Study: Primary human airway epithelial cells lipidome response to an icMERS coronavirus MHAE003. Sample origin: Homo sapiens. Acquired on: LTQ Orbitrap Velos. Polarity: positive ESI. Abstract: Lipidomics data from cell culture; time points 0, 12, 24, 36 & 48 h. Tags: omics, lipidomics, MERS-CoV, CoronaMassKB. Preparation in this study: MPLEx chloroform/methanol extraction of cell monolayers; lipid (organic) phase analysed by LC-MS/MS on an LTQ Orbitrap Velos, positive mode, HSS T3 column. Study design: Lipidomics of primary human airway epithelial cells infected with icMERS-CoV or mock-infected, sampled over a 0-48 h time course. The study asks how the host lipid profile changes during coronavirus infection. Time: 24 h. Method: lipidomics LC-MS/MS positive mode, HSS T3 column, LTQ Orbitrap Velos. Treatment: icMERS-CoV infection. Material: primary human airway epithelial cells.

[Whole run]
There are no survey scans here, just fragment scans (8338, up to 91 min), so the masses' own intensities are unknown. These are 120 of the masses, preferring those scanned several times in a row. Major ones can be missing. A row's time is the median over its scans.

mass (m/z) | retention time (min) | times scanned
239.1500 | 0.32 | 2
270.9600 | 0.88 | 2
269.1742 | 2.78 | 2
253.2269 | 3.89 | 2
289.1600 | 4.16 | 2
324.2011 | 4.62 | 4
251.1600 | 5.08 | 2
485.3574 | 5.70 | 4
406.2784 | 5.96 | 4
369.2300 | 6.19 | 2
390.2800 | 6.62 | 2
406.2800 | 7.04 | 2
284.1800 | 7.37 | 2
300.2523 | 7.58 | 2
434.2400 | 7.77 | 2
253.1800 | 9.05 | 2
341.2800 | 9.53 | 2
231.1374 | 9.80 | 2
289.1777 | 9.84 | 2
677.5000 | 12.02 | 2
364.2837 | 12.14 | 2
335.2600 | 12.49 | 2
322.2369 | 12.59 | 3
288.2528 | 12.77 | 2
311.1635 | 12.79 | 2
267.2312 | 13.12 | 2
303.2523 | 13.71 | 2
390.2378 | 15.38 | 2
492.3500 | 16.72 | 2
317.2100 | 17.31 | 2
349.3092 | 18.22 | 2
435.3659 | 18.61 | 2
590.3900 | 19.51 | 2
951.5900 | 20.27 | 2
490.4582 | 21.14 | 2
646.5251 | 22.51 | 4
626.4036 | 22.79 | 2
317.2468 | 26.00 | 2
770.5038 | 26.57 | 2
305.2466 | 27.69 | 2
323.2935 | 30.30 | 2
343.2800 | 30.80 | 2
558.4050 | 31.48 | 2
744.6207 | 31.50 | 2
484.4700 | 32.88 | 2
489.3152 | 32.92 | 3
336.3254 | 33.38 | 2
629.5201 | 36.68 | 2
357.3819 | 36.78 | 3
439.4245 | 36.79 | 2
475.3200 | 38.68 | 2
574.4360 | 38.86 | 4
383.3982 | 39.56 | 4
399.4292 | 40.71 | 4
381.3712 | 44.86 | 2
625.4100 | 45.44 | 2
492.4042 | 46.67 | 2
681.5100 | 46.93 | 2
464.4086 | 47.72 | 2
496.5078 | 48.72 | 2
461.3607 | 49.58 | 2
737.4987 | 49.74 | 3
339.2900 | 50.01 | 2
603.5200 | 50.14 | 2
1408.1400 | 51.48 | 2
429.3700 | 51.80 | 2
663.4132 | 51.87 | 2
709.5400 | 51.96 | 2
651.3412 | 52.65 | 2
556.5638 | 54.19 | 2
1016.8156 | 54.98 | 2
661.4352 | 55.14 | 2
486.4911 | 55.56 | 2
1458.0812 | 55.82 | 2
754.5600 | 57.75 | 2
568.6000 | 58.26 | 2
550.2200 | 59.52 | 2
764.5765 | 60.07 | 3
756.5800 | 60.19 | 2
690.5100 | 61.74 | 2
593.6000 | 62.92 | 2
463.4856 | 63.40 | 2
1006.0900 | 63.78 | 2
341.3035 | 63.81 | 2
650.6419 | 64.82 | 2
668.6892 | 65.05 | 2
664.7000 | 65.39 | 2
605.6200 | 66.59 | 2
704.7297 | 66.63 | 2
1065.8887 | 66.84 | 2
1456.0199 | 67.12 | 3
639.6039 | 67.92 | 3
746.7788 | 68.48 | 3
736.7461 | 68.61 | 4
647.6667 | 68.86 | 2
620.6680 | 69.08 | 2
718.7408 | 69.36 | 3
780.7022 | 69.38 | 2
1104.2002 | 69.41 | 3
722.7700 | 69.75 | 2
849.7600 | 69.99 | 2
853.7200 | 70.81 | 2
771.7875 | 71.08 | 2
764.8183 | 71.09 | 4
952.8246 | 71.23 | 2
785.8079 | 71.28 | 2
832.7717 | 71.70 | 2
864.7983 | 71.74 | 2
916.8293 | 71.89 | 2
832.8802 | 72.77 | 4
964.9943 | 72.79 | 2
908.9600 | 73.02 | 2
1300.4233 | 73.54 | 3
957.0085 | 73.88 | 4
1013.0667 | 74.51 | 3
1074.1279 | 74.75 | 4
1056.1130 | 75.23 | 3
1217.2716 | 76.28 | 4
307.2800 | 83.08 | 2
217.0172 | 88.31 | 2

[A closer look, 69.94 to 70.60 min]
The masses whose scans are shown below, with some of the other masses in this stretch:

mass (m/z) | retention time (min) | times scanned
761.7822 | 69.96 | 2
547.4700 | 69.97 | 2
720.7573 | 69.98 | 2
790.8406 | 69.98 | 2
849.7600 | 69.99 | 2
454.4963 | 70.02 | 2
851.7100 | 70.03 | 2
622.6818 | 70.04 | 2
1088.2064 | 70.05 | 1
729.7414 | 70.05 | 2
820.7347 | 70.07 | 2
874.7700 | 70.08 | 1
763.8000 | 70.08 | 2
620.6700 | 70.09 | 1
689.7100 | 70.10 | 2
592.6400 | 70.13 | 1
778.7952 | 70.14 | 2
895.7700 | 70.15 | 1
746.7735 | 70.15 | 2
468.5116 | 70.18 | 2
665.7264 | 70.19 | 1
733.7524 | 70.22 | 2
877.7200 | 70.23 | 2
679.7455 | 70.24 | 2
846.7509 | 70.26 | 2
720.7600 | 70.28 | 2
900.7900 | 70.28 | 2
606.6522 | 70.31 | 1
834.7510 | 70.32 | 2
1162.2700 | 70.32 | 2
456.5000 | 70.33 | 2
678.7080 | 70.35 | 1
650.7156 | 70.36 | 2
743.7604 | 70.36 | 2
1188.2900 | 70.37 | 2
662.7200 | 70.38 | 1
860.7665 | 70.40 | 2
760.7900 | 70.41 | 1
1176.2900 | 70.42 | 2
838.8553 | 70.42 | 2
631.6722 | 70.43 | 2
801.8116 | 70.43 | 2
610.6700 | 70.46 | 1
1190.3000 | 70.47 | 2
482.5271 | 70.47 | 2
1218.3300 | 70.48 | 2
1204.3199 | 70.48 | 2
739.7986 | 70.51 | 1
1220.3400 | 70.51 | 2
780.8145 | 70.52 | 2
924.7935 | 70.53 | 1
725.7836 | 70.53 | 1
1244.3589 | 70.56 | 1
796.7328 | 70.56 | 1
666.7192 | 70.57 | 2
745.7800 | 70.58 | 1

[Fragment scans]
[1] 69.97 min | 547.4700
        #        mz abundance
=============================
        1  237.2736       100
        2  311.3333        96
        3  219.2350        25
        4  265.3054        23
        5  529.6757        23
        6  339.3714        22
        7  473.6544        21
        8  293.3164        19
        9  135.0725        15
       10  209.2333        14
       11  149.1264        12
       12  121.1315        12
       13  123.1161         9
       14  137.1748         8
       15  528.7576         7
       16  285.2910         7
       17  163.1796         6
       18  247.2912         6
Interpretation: Ion formula C35H63O4+; adduct and structure open. This scan alone may not settle the call.

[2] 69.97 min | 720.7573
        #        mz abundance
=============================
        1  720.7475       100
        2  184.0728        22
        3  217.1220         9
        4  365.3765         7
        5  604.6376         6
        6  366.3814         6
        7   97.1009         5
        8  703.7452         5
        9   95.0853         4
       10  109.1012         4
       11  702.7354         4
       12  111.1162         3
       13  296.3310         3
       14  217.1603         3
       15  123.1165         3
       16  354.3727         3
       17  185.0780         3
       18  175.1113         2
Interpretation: Small ions: 123.1165 C9H15+, 111.1162 C8H15+, 109.1012 C8H13+, 97.1009 C7H13+, 95.0853 C7H11+.

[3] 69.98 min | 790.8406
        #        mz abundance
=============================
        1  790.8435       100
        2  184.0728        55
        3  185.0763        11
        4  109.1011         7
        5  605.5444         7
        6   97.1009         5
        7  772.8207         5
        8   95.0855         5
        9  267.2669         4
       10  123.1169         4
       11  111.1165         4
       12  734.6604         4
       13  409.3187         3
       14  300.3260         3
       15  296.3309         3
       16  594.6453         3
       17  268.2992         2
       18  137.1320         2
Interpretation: Small ions: 123.1169 C9H15+, 111.1165 C8H15+, 109.1011 C8H13+, 97.1009 C7H13+, 95.0855 C7H11+.

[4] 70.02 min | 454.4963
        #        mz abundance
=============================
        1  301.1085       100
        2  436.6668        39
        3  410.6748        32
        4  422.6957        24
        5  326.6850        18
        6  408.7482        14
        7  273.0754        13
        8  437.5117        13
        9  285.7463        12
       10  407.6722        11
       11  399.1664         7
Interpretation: Best ion formula, uncertain: C30H64NO+.

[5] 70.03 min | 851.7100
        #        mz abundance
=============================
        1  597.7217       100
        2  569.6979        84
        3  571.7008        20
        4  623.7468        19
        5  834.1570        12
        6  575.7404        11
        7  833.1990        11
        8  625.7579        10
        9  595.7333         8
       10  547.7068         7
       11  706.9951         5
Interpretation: Ion formula C53H96NaO6+; adduct and structure open. This scan alone may not settle the call.

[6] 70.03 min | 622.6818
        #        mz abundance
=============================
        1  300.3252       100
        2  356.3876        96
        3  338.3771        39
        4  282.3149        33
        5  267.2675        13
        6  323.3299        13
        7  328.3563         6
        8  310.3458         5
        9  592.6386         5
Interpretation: Likely inorganic or metal-containing ion. This scan alone may not settle the call. Estimated probability 0.78.

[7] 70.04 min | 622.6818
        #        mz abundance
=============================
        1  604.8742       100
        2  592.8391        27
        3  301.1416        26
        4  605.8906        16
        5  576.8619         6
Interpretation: Likely inorganic or metal-containing ion. Estimated probability 0.80.

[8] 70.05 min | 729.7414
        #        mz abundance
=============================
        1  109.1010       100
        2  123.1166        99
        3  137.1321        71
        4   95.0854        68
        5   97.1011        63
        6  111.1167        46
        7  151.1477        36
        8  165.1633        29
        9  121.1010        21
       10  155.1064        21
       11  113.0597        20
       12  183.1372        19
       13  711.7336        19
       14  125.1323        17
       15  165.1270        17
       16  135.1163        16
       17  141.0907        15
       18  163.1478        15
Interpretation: Losses from the precursor: H2O to 711.7336. Tentative formulas, best first: C50H97O2+, score 0.75. If right, neutral C50H96O2, [M+H]+. Under C50H97O2+: fragments: 711.7336 C50H95O+, 183.1372 C11H19O2+, 165.1633 C12H21+, 165.1270 C11H17O+, 163.1478 C12H19+, 155.1064 C9H15O2+, 151.1477 C11H19+, 141.0907 C8H13O2+, 137.1321 C10H17+, 135.1163 C10H15+, 125.1323 C9H17+, 123.1166 C9H15+, 121.1010 C9H13+, 113.0597 C6H9O2+, 111.1167 C8H15+, 109.1010 C8H13+, 97.1011 C7H13+, 95.0854 C7H11+.

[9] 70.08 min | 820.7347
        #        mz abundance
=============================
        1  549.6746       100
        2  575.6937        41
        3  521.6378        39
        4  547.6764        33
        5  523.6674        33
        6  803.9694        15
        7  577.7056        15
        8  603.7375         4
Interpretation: Ion formula C51H98NO6+; adduct and structure open. This scan alone may not settle the call.

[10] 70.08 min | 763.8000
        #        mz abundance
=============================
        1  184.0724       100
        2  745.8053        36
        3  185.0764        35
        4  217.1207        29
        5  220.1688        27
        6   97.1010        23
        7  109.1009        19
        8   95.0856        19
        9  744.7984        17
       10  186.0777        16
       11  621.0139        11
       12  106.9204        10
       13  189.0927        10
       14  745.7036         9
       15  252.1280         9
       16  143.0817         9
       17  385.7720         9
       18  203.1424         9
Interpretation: Small ions: 109.1009 C8H13+, 97.1010 C7H13+, 95.0856 C7H11+.

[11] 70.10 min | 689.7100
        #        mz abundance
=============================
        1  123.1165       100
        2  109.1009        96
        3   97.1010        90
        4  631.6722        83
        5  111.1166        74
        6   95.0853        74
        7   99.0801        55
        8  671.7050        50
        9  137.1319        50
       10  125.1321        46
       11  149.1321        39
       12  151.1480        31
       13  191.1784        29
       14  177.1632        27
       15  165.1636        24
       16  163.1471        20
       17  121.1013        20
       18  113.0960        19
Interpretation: Tentative formulas, best first: C47H93O2+, score 0.53. If right, neutral C47H92O2, [M+H]+. Under C47H93O2+: assigned product ions: 671.7050 C47H91O+, 631.6722 C44H87O+, 191.1784 C14H23+, 177.1632 C13H21+, 165.1636 C12H21+, 163.1471 C12H19+, 151.1480 C11H19+, 149.1321 C11H17+, 137.1319 C10H17+, 125.1321 C9H17+, 123.1165 C9H15+, 121.1013 C9H13+, 113.0960 C7H13O+, 111.1166 C8H15+, 109.1009 C8H13+, 99.0801 C6H11O+, 97.1010 C7H13+, 95.0853 C7H11+.

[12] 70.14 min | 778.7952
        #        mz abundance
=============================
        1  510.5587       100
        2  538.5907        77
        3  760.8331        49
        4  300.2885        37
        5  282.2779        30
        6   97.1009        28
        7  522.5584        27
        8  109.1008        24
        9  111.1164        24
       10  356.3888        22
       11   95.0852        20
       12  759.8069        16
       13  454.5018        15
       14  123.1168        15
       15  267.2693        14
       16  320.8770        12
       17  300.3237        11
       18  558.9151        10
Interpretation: Small ions: 123.1168 C9H15+, 111.1164 C8H15+, 109.1008 C8H13+, 97.1009 C7H13+, 95.0852 C7H11+.

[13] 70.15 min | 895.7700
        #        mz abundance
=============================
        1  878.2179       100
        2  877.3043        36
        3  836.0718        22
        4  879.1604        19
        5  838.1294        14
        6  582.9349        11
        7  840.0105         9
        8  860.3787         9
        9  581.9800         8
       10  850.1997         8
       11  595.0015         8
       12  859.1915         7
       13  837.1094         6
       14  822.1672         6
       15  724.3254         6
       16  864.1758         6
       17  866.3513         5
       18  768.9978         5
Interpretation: Best ion formula, uncertain: C56H104NaO6+. Another ion of the same compound would help confirm this.

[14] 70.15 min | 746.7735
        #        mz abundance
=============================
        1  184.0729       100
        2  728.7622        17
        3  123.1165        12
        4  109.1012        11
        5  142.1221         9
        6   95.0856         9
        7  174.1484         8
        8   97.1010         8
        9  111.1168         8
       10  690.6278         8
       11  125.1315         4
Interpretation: Losses from the precursor: H2O to 728.7622. Small ions: 123.1165 C9H15+, 111.1168 C8H15+, 109.1012 C8H13+, 97.1010 C7H13+, 95.0856 C7H11+.

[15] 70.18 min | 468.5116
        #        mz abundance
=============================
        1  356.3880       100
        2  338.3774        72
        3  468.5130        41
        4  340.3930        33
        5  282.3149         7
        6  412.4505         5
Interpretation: C31H66NO+; most likely C31H66NO as [M]+. No structure assigned. Estimated probability 0.85.
Peaks:
  m/z 468.5130 C31H66NO+ precursor
  m/z 412.4505 C27H58NO+ loss of C4H8
  m/z 356.3880 C23H50NO+
  m/z 340.3930 C23H50N+
  m/z 338.3774 C23H48N+
  m/z 282.3149 C19H40N+

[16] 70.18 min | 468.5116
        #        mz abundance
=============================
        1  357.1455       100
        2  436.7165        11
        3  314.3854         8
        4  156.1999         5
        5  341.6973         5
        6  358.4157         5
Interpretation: Ion formula C31H66NO+; adduct and structure open. This scan alone may not settle the call.

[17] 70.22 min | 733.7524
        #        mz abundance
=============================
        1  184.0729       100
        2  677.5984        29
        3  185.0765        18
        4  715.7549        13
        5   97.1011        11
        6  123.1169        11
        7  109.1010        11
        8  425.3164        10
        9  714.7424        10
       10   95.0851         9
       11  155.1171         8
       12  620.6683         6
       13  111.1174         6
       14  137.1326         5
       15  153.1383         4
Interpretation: Small ions: 137.1326 C10H17+, 123.1169 C9H15+, 111.1174 C8H15+, 109.1010 C8H13+, 97.1011 C7H13+, 95.0851 C7H11+.

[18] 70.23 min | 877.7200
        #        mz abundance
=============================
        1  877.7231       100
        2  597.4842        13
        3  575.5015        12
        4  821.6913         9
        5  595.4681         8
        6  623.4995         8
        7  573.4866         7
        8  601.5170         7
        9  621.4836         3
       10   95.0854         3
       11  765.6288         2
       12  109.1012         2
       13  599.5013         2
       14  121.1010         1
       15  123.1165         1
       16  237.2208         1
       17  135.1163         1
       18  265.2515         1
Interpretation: C55H98NaO6+; most likely C55H98O6 as [M+Na]+. No structure assigned. Estimated probability 0.85. Likely class: Glycerolipids. This scan alone may not settle the call.
Peaks:
  m/z 877.7231 C55H98NaO6+ precursor
  m/z 821.6913 C52H94NaO5+ loss of C3H4O
  m/z 621.4836 C39H66NaO4+
  m/z 237.2208 C16H29O+
  m/z 135.1163 C10H15+
  m/z 123.1165 C9H15+
  m/z 121.1010 C9H13+
  m/z 109.1012 C8H13+
  m/z 95.0854 C7H11+

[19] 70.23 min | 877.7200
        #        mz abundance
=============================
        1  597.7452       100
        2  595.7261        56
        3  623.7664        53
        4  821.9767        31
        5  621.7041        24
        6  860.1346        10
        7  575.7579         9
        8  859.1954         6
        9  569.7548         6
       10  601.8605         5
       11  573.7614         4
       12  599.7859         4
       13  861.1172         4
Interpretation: Ion formula C55H98NaO6+; adduct and structure open. This scan alone may not settle the call.

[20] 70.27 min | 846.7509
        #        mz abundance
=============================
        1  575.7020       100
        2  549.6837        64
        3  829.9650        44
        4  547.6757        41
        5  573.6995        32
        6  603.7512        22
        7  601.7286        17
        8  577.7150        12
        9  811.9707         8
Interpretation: Best ion formula, uncertain: C53H100NO6+.

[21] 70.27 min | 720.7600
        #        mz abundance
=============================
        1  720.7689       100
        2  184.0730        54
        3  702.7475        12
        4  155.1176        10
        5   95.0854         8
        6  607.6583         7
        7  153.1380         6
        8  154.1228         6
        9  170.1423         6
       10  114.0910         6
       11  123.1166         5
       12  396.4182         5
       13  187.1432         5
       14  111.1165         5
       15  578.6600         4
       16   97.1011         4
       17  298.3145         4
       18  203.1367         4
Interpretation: Losses from the precursor: H2O to 702.7475. Small ions: 154.1228 C9H16NO+, 153.1380 C9H17N2+, 123.1166 C9H15+, 111.1165 C8H15+, 97.1011 C7H13+, 95.0854 C7H11+.

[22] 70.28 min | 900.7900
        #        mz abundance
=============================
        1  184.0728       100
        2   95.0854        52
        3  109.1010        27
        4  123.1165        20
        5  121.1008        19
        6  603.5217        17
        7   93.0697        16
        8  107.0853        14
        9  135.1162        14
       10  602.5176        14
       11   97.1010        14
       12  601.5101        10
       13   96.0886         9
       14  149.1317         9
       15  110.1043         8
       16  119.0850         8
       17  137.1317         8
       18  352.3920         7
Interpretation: Small ions: 149.1317 C11H17+, 137.1317 C10H17+, 135.1162 C10H15+, 123.1165 C9H15+, 121.1008 C9H13+, 119.0850 C9H11+, 109.1010 C8H13+, 107.0853 C8H11+, 97.1010 C7H13+, 95.0854 C7H11+, 93.0697 C7H9+.

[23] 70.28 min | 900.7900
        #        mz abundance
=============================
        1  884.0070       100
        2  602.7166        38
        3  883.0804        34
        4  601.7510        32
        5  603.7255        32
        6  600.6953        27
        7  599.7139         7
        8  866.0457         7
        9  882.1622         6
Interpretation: Best ion formula, uncertain: C57H104NO6+. What was isolated is the M+2 isotope of that ion.

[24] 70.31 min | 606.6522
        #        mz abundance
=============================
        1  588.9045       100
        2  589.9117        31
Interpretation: Likely inorganic or metal-containing ion. This scan alone may not settle the call. Estimated probability 0.78.

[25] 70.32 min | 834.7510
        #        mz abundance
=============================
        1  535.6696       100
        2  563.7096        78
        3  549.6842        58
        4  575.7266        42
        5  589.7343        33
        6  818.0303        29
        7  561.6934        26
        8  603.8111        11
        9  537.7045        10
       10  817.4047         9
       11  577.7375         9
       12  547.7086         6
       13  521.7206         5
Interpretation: Best ion formula, uncertain: C52H100NO6+.

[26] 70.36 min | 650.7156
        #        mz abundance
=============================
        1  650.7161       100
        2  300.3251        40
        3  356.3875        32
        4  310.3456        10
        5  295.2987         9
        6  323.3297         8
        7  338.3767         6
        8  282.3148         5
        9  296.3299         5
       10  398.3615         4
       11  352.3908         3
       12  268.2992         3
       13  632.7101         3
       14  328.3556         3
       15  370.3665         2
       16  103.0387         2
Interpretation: Tentative formulas, best first: C44H92NO+, score 0.49.

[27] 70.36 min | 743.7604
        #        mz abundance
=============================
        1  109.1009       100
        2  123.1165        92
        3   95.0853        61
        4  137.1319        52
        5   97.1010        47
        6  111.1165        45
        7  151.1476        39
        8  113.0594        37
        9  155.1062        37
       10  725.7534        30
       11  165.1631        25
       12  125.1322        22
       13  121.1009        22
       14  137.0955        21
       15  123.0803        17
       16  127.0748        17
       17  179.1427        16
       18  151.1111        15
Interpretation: Formula C51H98O2 ([M+H]+), rings plus double bonds: 3. No structure assigned.
Peaks:
  m/z 725.7534 C51H97O+ loss of H2O
  m/z 179.1427 C12H19O+
  m/z 165.1631 C12H21+
  m/z 155.1062 C9H15O2+
  m/z 151.1476 C11H19+
  m/z 151.1111 C10H15O+
  m/z 137.1319 C10H17+
  m/z 137.0955 C9H13O+
  m/z 127.0748 C7H11O2+
  m/z 125.1322 C9H17+
  m/z 123.1165 C9H15+
  m/z 123.0803 C8H11O+
  m/z 121.1009 C9H13+
  m/z 113.0594 C6H9O2+
  m/z 111.1165 C8H15+
  m/z 109.1009 C8H13+
  m/z 97.1010 C7H13+
  m/z 95.0853 C7H11+

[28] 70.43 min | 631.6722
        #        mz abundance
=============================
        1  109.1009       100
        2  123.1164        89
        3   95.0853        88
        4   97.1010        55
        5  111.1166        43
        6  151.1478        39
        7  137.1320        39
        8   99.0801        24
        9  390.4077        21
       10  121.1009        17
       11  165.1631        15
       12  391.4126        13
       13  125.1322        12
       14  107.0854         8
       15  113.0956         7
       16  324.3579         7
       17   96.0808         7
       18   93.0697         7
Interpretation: Best ion formula, uncertain: C44H87O+. Estimated probability 0.59.
Peaks:
  m/z 165.1631 C12H21+
  m/z 151.1478 C11H19+
  m/z 137.1320 C10H17+
  m/z 125.1322 C9H17+
  m/z 123.1164 C9H15+
  m/z 121.1009 C9H13+
  m/z 113.0956 C7H13O+
  m/z 111.1166 C8H15+
  m/z 109.1009 C8H13+
  m/z 107.0854 C8H11+
  m/z 99.0801 C6H11O+
  m/z 97.1010 C7H13+
  m/z 95.0853 C7H11+
  m/z 93.0697 C7H9+

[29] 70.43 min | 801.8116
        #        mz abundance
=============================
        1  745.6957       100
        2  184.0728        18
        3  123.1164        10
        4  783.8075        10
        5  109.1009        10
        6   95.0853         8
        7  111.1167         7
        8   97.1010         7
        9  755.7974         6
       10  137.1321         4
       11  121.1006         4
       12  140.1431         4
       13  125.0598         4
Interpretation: Small ions: 123.1164 C9H15+, 111.1167 C8H15+, 109.1009 C8H13+, 97.1010 C7H13+, 95.0853 C7H11+.

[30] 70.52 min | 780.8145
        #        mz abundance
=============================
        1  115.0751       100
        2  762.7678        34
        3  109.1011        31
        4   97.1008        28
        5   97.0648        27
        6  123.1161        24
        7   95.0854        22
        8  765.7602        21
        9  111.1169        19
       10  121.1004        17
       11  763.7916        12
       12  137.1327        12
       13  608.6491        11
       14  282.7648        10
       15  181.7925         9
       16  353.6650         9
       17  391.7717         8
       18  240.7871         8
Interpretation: Losses from the precursor: NH3 to 763.7916. Small ions: 137.1327 C10H17+, 123.1161 C9H15+, 121.1004 C9H13+, 111.1169 C8H15+, 109.1011 C8H13+, 97.1008 C7H13+, 95.0854 C7H11+.

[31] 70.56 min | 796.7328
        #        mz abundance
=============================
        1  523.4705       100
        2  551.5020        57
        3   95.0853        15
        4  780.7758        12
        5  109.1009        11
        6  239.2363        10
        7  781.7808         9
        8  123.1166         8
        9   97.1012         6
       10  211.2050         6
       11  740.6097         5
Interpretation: [M+NH4]+ of TG 46:0, C49H94O6 (rule-based lipid annotation).
Peaks:
  m/z 551.5020 C35H67O4+
  m/z 523.4705 C33H63O4+
  m/z 239.2363 C16H31O+
  m/z 211.2050 C14H27O+
  m/z 123.1166 C9H15+
  m/z 109.1009 C8H13+
  m/z 97.1012 C7H13+
  m/z 95.0853 C7H11+

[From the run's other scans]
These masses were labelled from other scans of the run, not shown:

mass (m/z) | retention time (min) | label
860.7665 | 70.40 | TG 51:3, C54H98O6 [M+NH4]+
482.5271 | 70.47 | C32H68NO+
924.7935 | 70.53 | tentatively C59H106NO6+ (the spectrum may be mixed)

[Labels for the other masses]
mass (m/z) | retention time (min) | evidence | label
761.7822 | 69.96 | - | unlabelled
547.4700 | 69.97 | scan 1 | probably C35H63O4+
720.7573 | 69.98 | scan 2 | unlabelled
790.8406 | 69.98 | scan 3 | unlabelled
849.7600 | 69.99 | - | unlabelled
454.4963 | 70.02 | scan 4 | tentatively C30H64NO+
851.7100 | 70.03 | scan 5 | probably C53H96NaO6+
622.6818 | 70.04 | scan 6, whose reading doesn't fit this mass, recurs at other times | unlabelled (perhaps background, or a peak's tail)
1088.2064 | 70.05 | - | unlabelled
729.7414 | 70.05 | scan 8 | unlabelled
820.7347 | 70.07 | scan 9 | probably C51H98NO6+
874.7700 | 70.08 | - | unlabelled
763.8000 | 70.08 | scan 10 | unlabelled
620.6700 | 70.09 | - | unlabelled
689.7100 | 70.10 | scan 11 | unlabelled
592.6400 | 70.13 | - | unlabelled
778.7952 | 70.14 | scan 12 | unlabelled
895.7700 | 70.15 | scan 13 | tentatively C56H104NaO6+
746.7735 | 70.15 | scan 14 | unlabelled
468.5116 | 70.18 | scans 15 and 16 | probably C31H66NO [M]+
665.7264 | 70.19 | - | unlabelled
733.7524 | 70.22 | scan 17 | unlabelled
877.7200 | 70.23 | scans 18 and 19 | probably C55H98O6 [M+Na]+
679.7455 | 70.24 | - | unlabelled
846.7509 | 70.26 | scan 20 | tentatively C53H100NO6+
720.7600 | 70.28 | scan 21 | unlabelled
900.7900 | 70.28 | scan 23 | perhaps an isotope peak of C57H104NO6+
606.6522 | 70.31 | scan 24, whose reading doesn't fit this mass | unlabelled
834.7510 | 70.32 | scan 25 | tentatively C52H100NO6+
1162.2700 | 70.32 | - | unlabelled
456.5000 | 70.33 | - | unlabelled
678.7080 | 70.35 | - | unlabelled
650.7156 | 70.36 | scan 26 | unlabelled
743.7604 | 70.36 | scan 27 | probably C51H98O2 [M+H]+
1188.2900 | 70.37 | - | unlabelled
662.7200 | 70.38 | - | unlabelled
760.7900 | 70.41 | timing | probably [M+NH4]+ of the molecule that gives 743.7604 (C51H98O2)
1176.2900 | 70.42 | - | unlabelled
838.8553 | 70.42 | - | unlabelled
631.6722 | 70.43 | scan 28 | tentatively C44H87O+
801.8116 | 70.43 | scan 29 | unlabelled
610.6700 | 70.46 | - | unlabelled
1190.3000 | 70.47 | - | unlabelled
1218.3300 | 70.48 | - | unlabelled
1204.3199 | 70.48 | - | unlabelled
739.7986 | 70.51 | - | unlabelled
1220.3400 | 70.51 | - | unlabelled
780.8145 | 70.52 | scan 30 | unlabelled
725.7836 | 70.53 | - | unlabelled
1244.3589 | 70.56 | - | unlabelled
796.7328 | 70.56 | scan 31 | TG 46:0, C49H94O6 [M+NH4]+
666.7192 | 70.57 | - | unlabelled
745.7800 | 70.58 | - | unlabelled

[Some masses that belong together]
- At 70.36 min, 2 masses probably come from one molecule, C51H98O2: 743.7604 [M+H]+ and 760.7900 [M+NH4]+.